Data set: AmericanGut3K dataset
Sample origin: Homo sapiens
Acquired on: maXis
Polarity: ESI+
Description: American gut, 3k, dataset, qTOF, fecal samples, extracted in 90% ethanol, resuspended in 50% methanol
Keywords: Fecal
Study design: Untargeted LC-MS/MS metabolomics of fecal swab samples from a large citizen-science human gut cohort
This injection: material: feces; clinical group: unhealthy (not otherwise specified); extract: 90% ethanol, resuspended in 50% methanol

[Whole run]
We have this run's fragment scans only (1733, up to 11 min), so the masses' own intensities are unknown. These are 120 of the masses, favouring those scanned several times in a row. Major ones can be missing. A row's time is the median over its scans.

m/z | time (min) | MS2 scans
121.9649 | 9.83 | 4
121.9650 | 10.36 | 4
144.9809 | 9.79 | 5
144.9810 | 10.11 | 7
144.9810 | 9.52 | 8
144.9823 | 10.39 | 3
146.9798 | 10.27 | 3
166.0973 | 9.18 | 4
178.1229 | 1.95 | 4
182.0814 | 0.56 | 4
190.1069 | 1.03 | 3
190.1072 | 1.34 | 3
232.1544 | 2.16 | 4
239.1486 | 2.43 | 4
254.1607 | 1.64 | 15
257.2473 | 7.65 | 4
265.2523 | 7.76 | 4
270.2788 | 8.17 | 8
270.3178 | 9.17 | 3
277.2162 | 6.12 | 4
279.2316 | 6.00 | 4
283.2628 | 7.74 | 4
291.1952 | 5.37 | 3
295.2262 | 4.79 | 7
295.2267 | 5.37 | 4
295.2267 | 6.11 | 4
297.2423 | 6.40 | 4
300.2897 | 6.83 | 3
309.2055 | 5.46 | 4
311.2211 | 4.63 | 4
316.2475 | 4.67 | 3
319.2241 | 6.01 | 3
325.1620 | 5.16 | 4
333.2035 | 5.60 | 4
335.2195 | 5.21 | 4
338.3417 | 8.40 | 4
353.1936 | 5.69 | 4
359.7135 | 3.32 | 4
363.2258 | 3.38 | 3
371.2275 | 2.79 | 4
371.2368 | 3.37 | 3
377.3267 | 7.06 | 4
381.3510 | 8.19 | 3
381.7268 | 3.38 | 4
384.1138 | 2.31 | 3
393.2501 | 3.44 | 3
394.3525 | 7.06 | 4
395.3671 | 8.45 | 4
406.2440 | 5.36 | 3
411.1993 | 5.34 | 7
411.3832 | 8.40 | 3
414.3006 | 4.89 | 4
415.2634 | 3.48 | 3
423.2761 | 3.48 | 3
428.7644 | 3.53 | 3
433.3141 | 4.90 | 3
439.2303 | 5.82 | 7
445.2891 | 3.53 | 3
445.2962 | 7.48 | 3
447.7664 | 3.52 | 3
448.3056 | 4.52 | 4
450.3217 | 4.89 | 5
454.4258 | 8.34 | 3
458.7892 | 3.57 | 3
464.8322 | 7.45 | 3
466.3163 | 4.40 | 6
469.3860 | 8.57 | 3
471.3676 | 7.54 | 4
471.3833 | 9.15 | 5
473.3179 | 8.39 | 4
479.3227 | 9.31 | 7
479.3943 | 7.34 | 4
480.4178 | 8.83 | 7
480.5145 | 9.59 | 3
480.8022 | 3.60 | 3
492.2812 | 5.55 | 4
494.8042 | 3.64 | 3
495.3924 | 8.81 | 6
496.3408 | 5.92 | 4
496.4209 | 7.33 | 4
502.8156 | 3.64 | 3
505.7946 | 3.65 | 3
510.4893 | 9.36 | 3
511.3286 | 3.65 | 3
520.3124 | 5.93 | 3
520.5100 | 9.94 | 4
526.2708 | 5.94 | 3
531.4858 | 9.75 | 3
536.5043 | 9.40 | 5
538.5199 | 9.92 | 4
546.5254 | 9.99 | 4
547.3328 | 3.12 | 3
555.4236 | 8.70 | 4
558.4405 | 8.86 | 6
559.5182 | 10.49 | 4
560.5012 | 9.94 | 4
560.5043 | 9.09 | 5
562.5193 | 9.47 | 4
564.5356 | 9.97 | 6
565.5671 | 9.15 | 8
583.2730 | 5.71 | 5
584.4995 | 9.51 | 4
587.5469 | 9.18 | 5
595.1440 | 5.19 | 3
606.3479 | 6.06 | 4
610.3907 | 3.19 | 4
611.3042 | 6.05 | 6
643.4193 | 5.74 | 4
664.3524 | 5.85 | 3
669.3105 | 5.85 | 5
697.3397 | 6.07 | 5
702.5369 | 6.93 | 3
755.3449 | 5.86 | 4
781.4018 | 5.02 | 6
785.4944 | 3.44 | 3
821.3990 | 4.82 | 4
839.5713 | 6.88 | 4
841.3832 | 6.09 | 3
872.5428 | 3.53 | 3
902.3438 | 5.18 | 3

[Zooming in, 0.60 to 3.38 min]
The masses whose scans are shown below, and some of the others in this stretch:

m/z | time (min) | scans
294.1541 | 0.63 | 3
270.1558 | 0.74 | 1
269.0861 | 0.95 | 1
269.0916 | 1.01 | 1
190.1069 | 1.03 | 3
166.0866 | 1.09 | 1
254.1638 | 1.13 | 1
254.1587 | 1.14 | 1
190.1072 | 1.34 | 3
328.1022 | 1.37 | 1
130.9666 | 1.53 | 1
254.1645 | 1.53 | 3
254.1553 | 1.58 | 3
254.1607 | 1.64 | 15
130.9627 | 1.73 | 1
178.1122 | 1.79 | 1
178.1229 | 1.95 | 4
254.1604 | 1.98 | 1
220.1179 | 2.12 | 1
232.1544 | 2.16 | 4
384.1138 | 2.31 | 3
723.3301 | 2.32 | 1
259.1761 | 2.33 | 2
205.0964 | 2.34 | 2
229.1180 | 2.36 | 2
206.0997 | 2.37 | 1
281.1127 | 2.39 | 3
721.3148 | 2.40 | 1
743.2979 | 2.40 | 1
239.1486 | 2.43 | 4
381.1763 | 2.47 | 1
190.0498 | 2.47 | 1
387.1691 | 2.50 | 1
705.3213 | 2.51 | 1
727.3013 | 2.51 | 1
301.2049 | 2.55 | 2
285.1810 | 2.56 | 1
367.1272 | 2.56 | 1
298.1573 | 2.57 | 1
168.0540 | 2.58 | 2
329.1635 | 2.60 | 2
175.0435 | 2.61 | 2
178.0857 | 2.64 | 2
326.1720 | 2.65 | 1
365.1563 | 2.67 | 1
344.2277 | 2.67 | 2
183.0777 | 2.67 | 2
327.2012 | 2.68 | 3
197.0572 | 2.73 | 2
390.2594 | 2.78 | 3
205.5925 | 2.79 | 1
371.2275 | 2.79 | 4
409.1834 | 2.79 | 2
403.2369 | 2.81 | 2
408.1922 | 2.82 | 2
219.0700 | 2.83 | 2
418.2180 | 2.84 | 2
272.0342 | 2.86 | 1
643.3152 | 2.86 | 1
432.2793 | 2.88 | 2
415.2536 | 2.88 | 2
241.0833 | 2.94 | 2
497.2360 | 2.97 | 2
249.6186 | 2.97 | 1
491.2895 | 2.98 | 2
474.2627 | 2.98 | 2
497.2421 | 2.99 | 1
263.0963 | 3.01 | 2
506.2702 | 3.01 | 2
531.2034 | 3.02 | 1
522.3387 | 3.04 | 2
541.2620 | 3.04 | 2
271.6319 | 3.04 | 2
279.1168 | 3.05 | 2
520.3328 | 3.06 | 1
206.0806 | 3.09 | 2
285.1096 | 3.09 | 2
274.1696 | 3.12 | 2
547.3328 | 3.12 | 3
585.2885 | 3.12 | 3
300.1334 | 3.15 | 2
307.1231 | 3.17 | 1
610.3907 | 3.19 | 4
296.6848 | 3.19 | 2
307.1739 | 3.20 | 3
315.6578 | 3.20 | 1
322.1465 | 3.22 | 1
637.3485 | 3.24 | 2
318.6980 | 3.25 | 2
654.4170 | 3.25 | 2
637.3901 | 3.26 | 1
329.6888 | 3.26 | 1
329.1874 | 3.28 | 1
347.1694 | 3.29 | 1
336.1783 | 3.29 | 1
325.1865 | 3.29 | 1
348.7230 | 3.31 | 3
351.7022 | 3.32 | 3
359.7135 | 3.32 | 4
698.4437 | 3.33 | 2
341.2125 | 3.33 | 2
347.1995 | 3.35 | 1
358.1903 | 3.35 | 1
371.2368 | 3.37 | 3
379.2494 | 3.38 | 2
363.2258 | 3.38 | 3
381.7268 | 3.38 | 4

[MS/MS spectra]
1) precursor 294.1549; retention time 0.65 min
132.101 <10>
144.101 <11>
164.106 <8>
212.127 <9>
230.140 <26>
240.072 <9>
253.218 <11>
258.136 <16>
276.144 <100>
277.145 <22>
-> Neutral losses: H2O to 276.144. Likely formula C12H23NO7 ([M+H]+, ion C12H24NO7+).

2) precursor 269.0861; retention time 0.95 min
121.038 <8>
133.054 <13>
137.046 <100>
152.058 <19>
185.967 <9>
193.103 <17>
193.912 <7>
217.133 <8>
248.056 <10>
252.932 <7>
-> [M+H]+ of C10H12N4O5, probably Inosine, O=c1nc[nH]c2c1ncn2C1OC(CO)C(O)C1O. Class: Purine nucleosides. This scan alone may not settle the call.
Structure candidates for C10H12N4O5 [M+H]+, most likely first:
- Inosine, O=c1nc[nH]c2c1ncn2C1OC(CO)C(O)C1O, p=81%
- none of these, p=19%

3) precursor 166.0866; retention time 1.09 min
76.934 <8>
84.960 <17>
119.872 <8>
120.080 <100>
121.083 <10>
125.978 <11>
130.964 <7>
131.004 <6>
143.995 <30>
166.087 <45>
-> Neutral losses: CH2O2 to 120.080. [M+H]+ of C9H11NO2, probably Phenylalanine, NC(Cc1ccccc1)C(=O)O. This scan alone may not settle the call.
Structure candidates for C9H11NO2 [M+H]+, most likely first:
- Phenylalanine, NC(Cc1ccccc1)C(=O)O, p=79%
- none of these, p=21%

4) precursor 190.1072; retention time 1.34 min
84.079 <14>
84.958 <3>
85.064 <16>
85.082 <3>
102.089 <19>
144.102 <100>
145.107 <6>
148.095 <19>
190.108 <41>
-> Neutral losses: CH2O2 to 144.102. Best ion formula, uncertain: C8H16NO4+. This scan alone may not settle the call.

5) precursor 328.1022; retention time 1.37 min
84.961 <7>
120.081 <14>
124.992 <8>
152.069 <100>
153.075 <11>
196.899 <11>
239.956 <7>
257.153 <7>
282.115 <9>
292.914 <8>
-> Neutral losses: C6H8O6 to 152.069. Tentatively Acetaminophen glucuronide, CC(=O)Nc1ccc(OC2OC(C(=O)O)C(O)C(O)C2O)cc1 or a related isomer (C14H17NO8, [M+H]+). Class: Organooxygen compounds.
Structure candidates for C14H17NO8 [M+H]+, most likely first:
- Acetaminophen glucuronide, CC(=O)Nc1ccc(OC2OC(C(=O)O)C(O)C(O)C2O)cc1, p=39%
- none of these, p=61%

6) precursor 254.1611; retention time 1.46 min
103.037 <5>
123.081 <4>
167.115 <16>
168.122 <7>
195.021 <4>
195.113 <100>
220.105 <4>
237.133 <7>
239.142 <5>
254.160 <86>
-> Tentatively Verpacamide A, NC(N)=NCCCC1NC(=O)C2CCCN2C1=O or a related isomer (C11H19N5O2, [M+H]+). Class: Carboxylic acids and derivatives. This scan alone may not settle the call.

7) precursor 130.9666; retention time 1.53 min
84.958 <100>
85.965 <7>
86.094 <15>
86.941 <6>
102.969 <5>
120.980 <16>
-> Likely inorganic or metal-containing ion.

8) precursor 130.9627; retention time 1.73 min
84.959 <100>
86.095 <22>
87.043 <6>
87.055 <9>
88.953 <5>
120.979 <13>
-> Likely inorganic or metal-containing ion.

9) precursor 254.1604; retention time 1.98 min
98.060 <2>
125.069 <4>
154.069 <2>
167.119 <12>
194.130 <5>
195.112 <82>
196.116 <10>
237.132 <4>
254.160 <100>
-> Likely formula C11H19N5O2 ([M+H]+, ion C11H20N5O2+). This scan alone may not settle the call.
Structure candidates for C11H19N5O2 [M+H]+, most likely first:
- Verpacamide A, NC(N)=NCCCC1NC(=O)C2CCCN2C1=O, p=47%
- none of these, p=53%

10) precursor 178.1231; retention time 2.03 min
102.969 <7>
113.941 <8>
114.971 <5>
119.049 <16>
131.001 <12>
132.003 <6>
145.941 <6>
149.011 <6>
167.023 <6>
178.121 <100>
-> Neutral losses: C3H9N to 119.049. Composition C11H16NO+; not identified further. This scan alone may not settle the call.

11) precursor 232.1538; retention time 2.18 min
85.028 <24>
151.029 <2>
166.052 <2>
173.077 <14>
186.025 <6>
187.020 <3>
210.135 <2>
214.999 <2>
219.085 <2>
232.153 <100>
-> Composition C11H22NO4+; not identified further.

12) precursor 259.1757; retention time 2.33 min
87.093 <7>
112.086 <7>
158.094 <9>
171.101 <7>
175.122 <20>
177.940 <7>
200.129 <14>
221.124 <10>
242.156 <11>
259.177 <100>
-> Composition C11H23N4O3+; not identified further. This scan alone may not settle the call.

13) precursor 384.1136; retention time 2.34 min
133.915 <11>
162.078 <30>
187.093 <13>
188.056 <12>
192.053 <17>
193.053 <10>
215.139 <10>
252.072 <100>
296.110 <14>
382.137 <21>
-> Neutral losses: C5H8O4 to 252.072. No formula scored well. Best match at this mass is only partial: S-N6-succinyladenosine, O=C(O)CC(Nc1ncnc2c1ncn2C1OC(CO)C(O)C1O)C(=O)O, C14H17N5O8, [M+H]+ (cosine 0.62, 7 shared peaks).

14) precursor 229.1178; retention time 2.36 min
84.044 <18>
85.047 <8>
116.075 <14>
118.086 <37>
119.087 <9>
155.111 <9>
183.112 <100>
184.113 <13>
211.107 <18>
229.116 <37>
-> Neutral losses: H2O to 211.107, CH2O2 to 183.112. Likely formula C10H16N2O4 ([M+H]+, ion C10H17N2O4+). Class: Carboxylic acids and derivatives. This scan alone may not settle the call.
Structure candidates for C10H16N2O4 [M+H]+, most likely first:
- Pyroglutamylvaline, CC(C)C(NC(=O)C1CCC(=O)N1)C(=O)O, p=28%
- 3-(3,6-dioxo-5-propan-2-ylpiperazin-2-yl)propanoic acid, CC(C)C1NC(=O)C(CCC(=O)O)NC1=O, p=10%
- none of these, p=62%

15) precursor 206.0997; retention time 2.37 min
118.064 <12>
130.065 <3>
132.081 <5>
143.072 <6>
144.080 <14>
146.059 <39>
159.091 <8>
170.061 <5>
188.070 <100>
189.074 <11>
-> [M+H]+ of C11H12N2O2, probably Tryptophan, NC(Cc1c[nH]c2ccccc12)C(=O)O. Class: Indoles and derivatives. The selected precursor is its M+1 isotope peak.

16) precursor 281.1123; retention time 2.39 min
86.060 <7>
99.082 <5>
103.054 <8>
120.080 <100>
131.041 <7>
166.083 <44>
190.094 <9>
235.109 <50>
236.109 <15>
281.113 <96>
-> Likely formula C13H16N2O5 ([M+H]+, ion C13H17N2O5+).

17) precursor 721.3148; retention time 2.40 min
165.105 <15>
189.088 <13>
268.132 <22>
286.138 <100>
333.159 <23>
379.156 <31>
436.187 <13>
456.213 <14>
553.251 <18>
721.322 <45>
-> Likely formula C31H44N8O12 ([M+H]+, ion C31H45N8O12+). This scan alone may not settle the call.

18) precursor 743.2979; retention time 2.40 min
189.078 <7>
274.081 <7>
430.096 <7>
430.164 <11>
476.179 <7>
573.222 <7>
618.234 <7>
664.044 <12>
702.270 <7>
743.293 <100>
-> Elutes with scan 17, and together they fit one molecule, C31H44N8O12, as [M+H]+ there and [M+Na]+ here. The ion is then C31H44N8NaO12+.

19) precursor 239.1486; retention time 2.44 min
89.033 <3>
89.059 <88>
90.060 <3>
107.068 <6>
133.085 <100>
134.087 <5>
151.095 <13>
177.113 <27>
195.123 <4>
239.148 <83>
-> [M+H]+ of C10H22O6, probably pentaethylene glycol, OCCOCCOCCOCCOCCO. Class: Organooxygen compounds. This scan alone may not settle the call.
Structure candidates for C10H22O6 [M+H]+, most likely first:
- pentaethylene glycol, OCCOCCOCCOCCOCCO, p=85%
- none of these, p=15%

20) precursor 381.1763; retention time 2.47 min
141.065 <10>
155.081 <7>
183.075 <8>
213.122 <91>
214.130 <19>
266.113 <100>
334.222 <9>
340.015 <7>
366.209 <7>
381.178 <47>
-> Best ion formula, uncertain: C17H25N4O6+.

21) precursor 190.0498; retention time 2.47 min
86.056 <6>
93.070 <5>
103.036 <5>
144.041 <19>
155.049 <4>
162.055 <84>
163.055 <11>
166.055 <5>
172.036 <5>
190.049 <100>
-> Neutral losses: CO to 162.055. Tentatively Kynurenic acid, O=C(O)c1cc(=O)c2ccccc2[nH]1 (C10H7NO3, [M+H]+). This scan alone may not settle the call.
Structure candidates for C10H7NO3 [M+H]+, most likely first:
- Kynurenic acid, O=C(O)c1cc(=O)c2ccccc2[nH]1, p=54%
- 8-hydroxy-2-quinolinecarboxylic acid, O=C(O)c1ccc2cccc(O)c2n1, p=10%
- none of these, p=36%

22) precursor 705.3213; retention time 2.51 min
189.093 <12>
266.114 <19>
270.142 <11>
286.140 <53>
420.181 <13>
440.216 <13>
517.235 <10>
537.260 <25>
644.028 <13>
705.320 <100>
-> Best ion formula, uncertain: C31H45N8O11+. This scan alone may not settle the call.

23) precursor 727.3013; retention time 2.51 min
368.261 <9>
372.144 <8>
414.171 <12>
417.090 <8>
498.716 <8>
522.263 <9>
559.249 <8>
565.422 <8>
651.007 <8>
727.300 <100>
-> Best ion formula, uncertain: C31H44N8NaO11+. Another ion of the same compound would help confirm this.

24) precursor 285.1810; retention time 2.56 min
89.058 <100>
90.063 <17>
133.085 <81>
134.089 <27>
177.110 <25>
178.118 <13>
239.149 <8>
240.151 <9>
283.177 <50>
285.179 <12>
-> Low-mass fragments fit 89.058 C4H9O2+. Possible markers: 89.058 (polyethylene glycol unit). No formula scored well. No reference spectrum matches.

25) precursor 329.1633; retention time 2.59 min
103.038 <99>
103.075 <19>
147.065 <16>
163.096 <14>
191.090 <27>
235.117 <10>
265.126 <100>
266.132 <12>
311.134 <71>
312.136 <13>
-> Low-mass fragments fit 103.038 C4H7O3+. No formula scored well. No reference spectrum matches.

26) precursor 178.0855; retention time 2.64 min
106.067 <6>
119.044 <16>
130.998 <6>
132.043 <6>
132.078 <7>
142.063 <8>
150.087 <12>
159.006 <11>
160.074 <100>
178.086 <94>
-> Neutral losses: H2O to 160.074. Best ion formula, uncertain: C10H12NO2+. This scan alone may not settle the call.

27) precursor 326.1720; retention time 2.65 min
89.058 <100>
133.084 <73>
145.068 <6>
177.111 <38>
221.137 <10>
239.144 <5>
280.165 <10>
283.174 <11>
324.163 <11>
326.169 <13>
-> Neutral losses: CH2O2 to 280.165. Low-mass fragments fit 89.058 C4H9O2+. Possible markers: 89.058 (polyethylene glycol unit). Candidate ion formulas, none certain: C15H24N3O5+, score 0.21. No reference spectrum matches.

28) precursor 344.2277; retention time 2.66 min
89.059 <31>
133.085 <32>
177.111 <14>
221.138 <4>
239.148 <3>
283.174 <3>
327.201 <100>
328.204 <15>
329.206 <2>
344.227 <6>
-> Best structure, with high confidence: heptaethylene glycol, OCCOCCOCCOCCOCCOCCOCCO (C14H30O8, [M+NH4]+). Class: Organooxygen compounds.
Structure candidates for C14H30O8 [M+NH4]+, most likely first:
- heptaethylene glycol, OCCOCCOCCOCCOCCOCCOCCO, p=97%
- none of these, p=3%

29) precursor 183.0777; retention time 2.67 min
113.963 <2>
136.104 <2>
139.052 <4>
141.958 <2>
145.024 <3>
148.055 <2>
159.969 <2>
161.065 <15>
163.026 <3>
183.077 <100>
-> Best ion formula, uncertain: C11H12NaO+. Another ion of the same compound would help confirm this.

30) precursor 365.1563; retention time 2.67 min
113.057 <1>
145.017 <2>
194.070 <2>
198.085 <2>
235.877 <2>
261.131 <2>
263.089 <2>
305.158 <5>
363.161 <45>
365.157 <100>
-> Comes out with scan 28, and together they fit one molecule, C14H30O8, as [M+NH4]+ there and [M+K]+ here. The ion is then C14H30KO8+.

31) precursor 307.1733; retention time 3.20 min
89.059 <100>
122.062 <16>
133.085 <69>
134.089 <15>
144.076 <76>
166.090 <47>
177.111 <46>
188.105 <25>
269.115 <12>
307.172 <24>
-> Low-mass fragments fit 89.059 C4H9O2+. Possible markers: 89.059 (polyethylene glycol unit). No formula scored well. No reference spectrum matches.

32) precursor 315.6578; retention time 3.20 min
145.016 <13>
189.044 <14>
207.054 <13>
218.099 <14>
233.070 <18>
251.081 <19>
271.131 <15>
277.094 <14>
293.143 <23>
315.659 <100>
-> No formula scored well. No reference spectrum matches.

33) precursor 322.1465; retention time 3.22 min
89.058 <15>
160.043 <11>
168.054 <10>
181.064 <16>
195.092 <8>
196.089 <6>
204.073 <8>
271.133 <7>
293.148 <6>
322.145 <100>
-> No formula scored well. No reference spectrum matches.

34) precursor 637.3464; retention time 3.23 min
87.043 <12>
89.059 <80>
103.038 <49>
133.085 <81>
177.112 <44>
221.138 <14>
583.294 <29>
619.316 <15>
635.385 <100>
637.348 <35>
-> Low-mass fragments fit 103.038 C4H7O3+, 89.059 C4H9O2+, 87.043 C4H7O2+. Possible markers: 89.059 (polyethylene glycol unit). No formula scored well. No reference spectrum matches.

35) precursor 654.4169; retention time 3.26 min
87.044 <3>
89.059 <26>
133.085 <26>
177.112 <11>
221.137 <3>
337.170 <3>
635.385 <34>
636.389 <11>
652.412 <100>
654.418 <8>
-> Tentatively HO-PEG14-OH, OCCOCCOCCOCCOCCOCCOCCOCCOCCOCCOCCOCCOCCOCCO (C28H58O15, [M+NH4]+). The selected precursor is its M+2 isotope peak.

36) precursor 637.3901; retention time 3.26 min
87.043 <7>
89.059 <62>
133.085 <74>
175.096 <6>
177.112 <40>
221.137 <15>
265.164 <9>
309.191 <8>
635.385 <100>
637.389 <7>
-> Tentatively HO-PEG14-OH, OCCOCCOCCOCCOCCOCCOCCOCCOCCOCCOCCOCCOCCOCCO (C28H58O15, [M+H]+). Class: Organooxygen compounds. The selected precursor is its M+2 isotope peak.

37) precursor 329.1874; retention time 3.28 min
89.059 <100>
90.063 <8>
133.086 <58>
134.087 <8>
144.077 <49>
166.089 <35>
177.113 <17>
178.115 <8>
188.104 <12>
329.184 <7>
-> [M+H]+ of C19H24N2O3, probably labetalol, CC(CCc1ccccc1)NCC(O)c1ccc(O)c(C(N)=O)c1. Class: Benzene and substituted derivatives. This scan alone may not settle the call.
Structure candidates for C19H24N2O3 [M+H]+, most likely first:
- labetalol, CC(CCc1ccccc1)NCC(O)c1ccc(O)c(C(N)=O)c1, p=84%
- none of these, p=16%

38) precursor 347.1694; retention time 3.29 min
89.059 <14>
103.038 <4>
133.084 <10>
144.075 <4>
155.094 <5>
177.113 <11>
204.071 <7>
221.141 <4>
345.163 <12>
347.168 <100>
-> Best ion formula, uncertain: C16H27O8+. This scan alone may not settle the call.

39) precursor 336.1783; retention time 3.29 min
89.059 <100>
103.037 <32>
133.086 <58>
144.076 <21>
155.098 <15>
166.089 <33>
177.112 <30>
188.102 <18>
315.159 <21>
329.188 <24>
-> Low-mass fragments fit 89.059 C4H9O2+. Possible markers: 89.059 (polyethylene glycol unit). No formula scored well. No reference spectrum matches.

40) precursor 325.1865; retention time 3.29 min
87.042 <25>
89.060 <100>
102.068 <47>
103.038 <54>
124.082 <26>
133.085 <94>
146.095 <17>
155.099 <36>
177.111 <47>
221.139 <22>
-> Low-mass fragments fit 103.038 C4H7O3+, 89.060 C4H9O2+. Possible markers: 89.060 (polyethylene glycol unit). Candidate ion formulas, none certain: C14H29O8+, score 0.76; C15H25N4O4+, score 0.15. If right, neutral C14H28O8, [M+H]+. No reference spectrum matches.

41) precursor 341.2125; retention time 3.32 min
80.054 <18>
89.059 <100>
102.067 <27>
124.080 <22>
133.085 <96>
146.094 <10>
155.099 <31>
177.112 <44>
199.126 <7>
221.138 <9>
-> Low-mass fragments fit 89.059 C4H9O2+. Possible markers: 89.059 (polyethylene glycol unit). No formula scored well. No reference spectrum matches.

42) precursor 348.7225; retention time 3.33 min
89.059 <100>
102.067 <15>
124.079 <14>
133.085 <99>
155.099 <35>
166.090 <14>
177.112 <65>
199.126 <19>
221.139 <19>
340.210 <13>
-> Low-mass fragments fit 89.059 C4H9O2+. Possible markers: 89.059 (polyethylene glycol unit). No formula scored well. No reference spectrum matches.

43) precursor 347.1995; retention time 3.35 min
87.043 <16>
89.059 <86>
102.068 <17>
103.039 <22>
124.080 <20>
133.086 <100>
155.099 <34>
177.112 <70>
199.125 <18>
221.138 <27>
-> Reads as magnesium adduct ion (MgC18H31N2OS+).

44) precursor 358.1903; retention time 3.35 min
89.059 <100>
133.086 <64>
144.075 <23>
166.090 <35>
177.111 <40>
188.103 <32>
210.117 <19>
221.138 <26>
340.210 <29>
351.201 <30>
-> Best ion formula, uncertain: C20H25FN3O2+. Possibly formed in the source.

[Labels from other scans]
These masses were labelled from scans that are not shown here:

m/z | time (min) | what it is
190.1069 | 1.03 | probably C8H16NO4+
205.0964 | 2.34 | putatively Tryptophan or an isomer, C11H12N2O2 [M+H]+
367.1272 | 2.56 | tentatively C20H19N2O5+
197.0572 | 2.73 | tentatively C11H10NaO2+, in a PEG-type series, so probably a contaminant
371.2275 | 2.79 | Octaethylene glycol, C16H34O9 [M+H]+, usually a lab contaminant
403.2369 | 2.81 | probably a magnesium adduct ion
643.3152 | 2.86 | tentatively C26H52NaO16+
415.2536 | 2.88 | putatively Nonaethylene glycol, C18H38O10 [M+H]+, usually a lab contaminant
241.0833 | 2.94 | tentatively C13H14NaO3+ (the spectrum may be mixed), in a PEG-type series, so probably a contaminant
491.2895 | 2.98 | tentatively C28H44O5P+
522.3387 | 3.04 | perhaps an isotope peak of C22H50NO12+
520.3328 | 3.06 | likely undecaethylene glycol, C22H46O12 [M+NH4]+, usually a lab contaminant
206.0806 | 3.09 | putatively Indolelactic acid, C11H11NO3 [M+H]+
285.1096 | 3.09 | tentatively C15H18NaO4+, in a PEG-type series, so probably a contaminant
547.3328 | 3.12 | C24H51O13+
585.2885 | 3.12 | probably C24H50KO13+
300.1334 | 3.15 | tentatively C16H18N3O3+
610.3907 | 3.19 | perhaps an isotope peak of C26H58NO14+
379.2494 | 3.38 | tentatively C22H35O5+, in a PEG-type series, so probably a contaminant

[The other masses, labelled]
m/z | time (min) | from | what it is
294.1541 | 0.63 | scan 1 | probably C12H23NO7 [M+H]+
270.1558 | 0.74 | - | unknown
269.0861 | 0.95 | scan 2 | likely Inosine, C10H12N4O5 [M+H]+
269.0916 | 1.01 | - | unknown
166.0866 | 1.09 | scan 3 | likely Phenylalanine, C9H11NO2 [M+H]+
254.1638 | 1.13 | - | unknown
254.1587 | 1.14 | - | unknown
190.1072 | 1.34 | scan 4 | tentatively C8H16NO4+
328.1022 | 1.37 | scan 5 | tentatively Acetaminophen glucuronide or an isomer, C14H17NO8 [M+H]+
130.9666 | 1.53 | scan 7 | probably an inorganic or metal-containing ion
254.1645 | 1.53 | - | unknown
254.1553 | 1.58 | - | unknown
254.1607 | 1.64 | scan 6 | tentatively Verpacamide A or an isomer, C11H19N5O2 [M+H]+
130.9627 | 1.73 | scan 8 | probably an inorganic or metal-containing ion
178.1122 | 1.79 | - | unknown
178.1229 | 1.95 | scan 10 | probably C11H16NO+
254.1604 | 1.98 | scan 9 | probably C11H19N5O2 [M+H]+
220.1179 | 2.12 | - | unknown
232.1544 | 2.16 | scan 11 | probably C11H22NO4+
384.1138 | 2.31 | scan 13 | unknown
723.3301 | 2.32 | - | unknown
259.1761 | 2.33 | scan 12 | probably C11H23N4O3+
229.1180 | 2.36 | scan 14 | probably C10H16N2O4 [M+H]+
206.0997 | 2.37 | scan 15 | perhaps an isotope peak of C11H13N2O2+
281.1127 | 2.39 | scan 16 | probably C13H16N2O5 [M+H]+
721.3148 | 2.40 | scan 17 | probably C31H44N8O12 [M+H]+
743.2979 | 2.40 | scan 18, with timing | probably [M+Na]+ of the molecule that gives 721.3148 (C31H44N8O12)
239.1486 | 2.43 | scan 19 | likely pentaethylene glycol, C10H22O6 [M+H]+, usually a lab contaminant
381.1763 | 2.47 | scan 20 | tentatively C17H25N4O6+
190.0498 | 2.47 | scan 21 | tentatively Kynurenic acid, C10H7NO3 [M+H]+
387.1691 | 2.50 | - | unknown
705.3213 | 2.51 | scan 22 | tentatively C31H45N8O11+
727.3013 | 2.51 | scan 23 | tentatively C31H44N8NaO11+
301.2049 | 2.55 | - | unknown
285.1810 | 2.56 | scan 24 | unknown
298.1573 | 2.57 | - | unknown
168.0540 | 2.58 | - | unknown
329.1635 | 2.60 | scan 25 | unknown
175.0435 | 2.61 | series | likely a PEG-type polymer or detergent, one of a series 44.026 Da apart in neutral mass
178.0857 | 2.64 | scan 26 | tentatively C10H12NO2+
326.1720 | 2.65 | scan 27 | unknown
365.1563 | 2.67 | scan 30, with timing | probably [M+K]+ of the molecule that gives 344.2277 (heptaethylene glycol), usually a lab contaminant
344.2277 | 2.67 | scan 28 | heptaethylene glycol, C14H30O8 [M+NH4]+, usually a lab contaminant
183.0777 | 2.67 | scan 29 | tentatively C11H12NaO+
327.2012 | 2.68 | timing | probably [M+H]+ of the molecule that gives 344.2277 (heptaethylene glycol), usually a lab contaminant
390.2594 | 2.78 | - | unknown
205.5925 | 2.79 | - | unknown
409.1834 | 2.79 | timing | probably [M+K]+ of the molecule that gives 371.2275 (Octaethylene glycol), usually a lab contaminant
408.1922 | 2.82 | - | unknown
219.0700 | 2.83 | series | likely a PEG-type polymer or detergent, one of a series 44.026 Da apart in neutral mass
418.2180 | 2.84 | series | likely a PEG-type polymer or detergent, one of a series 44.026 Da apart in neutral mass
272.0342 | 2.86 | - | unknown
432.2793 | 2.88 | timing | probably [M+NH4]+ of the molecule that gives 415.2536 (putatively Nonaethylene glycol), usually a lab contaminant
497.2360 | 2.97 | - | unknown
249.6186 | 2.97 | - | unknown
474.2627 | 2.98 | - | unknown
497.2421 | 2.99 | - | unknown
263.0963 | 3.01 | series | likely a PEG-type polymer or detergent, one of a series 44.026 Da apart in neutral mass
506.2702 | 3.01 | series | likely a PEG-type polymer or detergent, one of a series 44.026 Da apart in neutral mass
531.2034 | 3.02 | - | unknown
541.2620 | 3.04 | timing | probably [M+K]+ of the molecule that gives 520.3328 (likely undecaethylene glycol), usually a lab contaminant
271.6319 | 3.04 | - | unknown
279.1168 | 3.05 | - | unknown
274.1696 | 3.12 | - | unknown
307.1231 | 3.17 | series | likely a PEG-type polymer or detergent, one of a series 44.026 Da apart in neutral mass
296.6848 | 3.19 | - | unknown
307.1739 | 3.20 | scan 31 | unknown
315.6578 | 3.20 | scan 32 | unknown
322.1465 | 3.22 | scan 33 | unknown
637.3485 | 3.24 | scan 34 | unknown
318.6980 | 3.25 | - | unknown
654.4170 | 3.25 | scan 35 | perhaps an isotope peak of C28H62NO15+
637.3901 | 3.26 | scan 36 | perhaps an isotope peak of C28H59O15+
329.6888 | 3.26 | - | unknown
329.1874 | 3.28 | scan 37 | likely labetalol, C19H24N2O3 [M+H]+
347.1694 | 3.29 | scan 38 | tentatively C16H27O8+
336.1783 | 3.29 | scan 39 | unknown
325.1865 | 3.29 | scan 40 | unknown
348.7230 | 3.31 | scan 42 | unknown
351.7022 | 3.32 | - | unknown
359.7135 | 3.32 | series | likely a PEG-type polymer or detergent, one of a series 44.026 Da apart in neutral mass
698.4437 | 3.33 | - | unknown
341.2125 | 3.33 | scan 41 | unknown
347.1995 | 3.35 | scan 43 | probably a magnesium adduct ion
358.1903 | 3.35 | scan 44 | tentatively C20H25FN3O2+
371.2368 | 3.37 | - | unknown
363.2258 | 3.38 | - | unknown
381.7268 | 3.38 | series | likely a PEG-type polymer or detergent, one of a series 44.026 Da apart in neutral mass

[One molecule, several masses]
- At 2.40 min, 2 masses probably come from one molecule, C31H44N8O12: 721.3148 [M+H]+ and 743.2979 [M+Na]+.
- At 2.67 min, 3 masses probably come from one molecule, heptaethylene glycol (C14H30O8), usually a lab contaminant: 344.2277 [M+NH4]+, 327.2012 [M+H]+ and 365.1563 [M+K]+.
- At 2.79 min, 2 masses probably come from one molecule, Octaethylene glycol (C16H34O9), usually a lab contaminant: 371.2275 [M+H]+ and 409.1834 [M+K]+.
- At 2.88 min, 2 masses probably come from one molecule, putatively Nonaethylene glycol (C18H38O10), usually a lab contaminant: 415.2536 [M+H]+ and 432.2793 [M+NH4]+.
- At 3.06 min, 2 masses probably come from one molecule, likely undecaethylene glycol (C22H46O12), usually a lab contaminant: 520.3328 [M+NH4]+ and 541.2620 [M+K]+.